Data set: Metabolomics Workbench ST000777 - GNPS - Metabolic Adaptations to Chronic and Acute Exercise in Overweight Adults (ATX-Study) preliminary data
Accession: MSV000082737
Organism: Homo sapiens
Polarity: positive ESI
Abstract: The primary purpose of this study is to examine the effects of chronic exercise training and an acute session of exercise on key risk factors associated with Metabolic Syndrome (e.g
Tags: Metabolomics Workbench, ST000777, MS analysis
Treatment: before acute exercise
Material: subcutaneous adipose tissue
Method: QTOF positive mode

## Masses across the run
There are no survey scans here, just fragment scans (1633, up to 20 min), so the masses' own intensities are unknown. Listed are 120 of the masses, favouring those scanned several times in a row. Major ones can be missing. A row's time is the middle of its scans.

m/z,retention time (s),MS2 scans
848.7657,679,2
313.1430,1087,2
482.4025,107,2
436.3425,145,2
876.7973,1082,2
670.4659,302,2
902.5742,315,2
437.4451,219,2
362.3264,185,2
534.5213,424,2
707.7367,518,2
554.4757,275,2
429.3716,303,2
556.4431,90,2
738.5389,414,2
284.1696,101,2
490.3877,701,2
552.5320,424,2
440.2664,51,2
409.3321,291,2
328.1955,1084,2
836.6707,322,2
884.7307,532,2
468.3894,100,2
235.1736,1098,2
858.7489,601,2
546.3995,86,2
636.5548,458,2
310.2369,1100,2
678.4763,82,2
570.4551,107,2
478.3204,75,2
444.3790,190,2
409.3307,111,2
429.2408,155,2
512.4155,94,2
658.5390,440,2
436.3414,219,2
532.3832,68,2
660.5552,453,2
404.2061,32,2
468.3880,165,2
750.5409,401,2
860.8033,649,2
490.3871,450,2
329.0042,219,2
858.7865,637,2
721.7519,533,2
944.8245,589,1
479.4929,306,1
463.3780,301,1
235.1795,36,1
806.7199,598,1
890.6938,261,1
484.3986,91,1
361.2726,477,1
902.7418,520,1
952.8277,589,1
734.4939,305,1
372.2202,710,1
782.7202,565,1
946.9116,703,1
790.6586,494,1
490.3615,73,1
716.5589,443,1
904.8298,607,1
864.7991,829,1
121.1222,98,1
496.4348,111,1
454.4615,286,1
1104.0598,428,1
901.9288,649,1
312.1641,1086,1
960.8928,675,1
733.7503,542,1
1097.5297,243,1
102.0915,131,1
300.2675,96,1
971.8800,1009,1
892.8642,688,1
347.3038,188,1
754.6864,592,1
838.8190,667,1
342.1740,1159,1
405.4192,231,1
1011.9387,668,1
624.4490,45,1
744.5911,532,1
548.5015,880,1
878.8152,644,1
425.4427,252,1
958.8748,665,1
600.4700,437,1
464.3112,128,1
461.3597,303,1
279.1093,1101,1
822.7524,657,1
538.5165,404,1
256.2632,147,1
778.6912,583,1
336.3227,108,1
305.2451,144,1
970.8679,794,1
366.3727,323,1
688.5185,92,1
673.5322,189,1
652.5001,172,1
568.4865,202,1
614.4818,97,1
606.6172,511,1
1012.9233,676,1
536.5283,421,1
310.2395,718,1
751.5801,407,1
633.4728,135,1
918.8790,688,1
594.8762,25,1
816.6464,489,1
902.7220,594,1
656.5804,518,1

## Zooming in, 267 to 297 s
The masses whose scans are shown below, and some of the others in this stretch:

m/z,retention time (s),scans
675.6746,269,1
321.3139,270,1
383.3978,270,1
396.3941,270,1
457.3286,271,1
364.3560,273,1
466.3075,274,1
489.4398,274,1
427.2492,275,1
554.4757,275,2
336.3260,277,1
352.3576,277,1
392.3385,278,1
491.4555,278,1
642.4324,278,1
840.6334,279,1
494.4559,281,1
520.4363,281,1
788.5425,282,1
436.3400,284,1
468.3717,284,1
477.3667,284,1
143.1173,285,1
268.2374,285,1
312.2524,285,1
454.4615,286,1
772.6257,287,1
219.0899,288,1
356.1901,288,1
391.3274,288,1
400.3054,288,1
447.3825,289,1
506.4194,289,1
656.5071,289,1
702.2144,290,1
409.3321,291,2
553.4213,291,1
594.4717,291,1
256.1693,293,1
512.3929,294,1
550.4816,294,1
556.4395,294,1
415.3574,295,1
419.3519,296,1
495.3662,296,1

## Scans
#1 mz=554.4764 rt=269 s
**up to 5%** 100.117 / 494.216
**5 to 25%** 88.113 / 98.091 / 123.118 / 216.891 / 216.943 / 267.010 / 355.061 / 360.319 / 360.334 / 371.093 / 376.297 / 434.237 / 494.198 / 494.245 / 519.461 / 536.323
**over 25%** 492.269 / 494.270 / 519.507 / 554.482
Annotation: Low-mass fragments fit 123.118 C9H15+, 88.113 C5H14N+. Formula: undetermined. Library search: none.

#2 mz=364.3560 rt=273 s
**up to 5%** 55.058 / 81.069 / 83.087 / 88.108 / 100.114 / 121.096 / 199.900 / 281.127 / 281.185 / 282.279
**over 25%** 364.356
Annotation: Best ion formula, uncertain: C24H46NO+.

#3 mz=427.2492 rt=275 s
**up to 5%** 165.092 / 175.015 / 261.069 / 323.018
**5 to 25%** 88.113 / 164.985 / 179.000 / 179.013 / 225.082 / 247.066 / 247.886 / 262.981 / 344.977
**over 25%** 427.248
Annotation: Low-mass fragments fit 165.092 C10H13O2+, 88.113 C5H14N+. Formula: undetermined. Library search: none.

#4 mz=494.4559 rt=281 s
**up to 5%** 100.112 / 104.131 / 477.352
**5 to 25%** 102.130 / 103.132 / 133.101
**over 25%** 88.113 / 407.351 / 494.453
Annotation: Formula candidates: C31H60NO3+ 0.78. Assuming C31H60NO3+: fragments: 407.351 C26H47O3+, 133.101 C10H13+, 88.113 C5H14N+. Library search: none.

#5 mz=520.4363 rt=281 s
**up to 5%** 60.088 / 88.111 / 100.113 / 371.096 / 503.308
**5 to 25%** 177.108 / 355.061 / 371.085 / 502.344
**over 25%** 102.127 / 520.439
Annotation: Low-mass fragments fit 102.127 C6H16N+, 100.113 C6H14N+. Formula: undetermined. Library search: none.

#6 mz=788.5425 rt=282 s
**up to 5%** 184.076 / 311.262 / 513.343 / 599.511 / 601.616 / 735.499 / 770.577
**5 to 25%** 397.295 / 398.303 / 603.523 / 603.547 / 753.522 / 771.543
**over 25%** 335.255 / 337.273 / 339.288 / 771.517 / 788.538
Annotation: C42H79NO10P+; most likely C42H75O10P as [M+NH4]+. No structure assigned. Class: Glycerophospholipids.
Fragment ions: m/z 788.538 precursor; m/z 771.543 C42H78NO9P+•; m/z 771.517 C42H76O10P+; m/z 603.547 C36H76O4P+; m/z 398.303 C19H45NO5P+; m/z 397.295 C23H41O5+; m/z 339.288 C21H39O3+; m/z 337.273 C21H37O3+

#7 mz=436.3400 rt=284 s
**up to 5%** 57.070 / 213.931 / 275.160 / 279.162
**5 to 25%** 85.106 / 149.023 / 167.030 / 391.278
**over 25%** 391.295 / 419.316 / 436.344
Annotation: Best ion formula, uncertain: C26H46NO4+.
Fragment ions: m/z 436.344 precursor; m/z 419.316 C26H43O4+; m/z 149.023 C8H5O3+; m/z 57.070 C4H9+

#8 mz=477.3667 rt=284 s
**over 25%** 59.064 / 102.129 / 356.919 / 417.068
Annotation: Best ion formula, uncertain: C28H49N2O4+. This ion alone may not settle the call.

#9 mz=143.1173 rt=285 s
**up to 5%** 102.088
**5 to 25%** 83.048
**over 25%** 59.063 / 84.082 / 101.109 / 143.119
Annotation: Best ion formula, uncertain: C7H15N2O+. This spectrum alone may not be enough to confirm it.

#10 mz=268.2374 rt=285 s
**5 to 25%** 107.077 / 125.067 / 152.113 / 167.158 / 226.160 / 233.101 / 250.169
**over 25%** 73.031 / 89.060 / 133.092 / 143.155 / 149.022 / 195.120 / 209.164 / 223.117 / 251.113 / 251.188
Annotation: Neutral losses: C3H9N to 209.164. Low-mass fragments fit 143.155 C8H19N2+. Formula: undetermined. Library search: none.

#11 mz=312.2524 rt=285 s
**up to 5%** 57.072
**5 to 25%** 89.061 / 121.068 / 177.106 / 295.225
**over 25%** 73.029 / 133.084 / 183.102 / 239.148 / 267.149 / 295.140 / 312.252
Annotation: Tentatively NP-40, CC(C)(C)CC(C)(C)c1ccc(OCCOCCO)cc1 or a related isomer (C18H30O3, [M+NH4]+).

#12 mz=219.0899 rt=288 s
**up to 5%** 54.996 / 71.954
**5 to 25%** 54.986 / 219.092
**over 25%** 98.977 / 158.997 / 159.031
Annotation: Reads as metal adduct ion.

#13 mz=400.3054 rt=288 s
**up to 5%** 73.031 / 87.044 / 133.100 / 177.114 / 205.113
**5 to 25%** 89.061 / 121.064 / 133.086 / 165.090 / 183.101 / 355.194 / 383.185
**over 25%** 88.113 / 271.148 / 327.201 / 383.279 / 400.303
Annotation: Best ion formula, uncertain: C22H42NO5+. This spectrum alone may not be enough to confirm it.

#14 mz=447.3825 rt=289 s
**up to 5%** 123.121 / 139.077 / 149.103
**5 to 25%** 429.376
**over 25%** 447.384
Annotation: Best ion formula, uncertain: C29H51O3+.

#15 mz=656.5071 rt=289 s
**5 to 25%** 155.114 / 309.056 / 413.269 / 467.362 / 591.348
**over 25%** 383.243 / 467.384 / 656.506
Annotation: The ion is C37H70NO8+. A better scan would help confirm this.

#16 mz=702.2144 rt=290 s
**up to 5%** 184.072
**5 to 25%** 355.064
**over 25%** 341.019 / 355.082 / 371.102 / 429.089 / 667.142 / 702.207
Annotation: Reads as siloxane background ion. A better scan would help confirm this.

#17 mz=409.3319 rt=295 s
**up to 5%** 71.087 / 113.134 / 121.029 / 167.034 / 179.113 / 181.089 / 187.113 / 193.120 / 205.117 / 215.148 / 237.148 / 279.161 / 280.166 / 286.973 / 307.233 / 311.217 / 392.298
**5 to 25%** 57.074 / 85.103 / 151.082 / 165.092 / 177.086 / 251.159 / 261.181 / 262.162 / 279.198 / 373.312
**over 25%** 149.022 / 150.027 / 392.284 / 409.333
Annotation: Neutral losses: 2 H2O to 373.312. Low-mass fragments fit 165.092 C10H13O2+. Formula: undetermined. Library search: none.

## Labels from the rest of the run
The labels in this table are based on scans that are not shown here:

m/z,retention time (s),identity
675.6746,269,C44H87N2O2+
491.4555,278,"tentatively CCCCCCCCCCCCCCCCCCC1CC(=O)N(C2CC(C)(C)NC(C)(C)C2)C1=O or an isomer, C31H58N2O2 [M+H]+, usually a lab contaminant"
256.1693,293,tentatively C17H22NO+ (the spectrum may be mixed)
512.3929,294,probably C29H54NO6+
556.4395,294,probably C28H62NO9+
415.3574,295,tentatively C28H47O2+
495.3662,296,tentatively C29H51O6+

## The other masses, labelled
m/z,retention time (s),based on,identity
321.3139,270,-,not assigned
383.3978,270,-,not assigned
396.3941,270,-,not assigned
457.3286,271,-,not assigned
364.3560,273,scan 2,tentatively C24H46NO+
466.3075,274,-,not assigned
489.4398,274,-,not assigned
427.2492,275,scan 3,not assigned
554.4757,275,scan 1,not assigned
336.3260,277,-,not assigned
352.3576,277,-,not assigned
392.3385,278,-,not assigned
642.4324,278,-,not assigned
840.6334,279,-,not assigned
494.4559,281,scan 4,not assigned
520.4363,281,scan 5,not assigned
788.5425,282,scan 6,probably C42H75O10P [M+NH4]+
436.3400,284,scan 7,tentatively C26H46NO4+
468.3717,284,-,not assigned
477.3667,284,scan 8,tentatively C28H49N2O4+
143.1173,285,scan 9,tentatively C7H15N2O+
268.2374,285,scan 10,not assigned
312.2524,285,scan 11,"tentatively NP-40 or an isomer, C18H30O3 [M+NH4]+, usually a lab contaminant"
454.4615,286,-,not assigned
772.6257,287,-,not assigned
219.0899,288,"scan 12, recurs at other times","probably a metal adduct ion (perhaps background, or a peak's tail)"
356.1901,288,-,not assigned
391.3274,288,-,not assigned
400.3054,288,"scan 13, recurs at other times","tentatively C22H42NO5+ (perhaps background, or a peak's tail)"
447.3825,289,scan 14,tentatively C29H51O3+
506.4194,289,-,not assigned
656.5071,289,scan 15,probably C37H70NO8+
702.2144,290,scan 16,probably a siloxane background ion
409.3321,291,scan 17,not assigned
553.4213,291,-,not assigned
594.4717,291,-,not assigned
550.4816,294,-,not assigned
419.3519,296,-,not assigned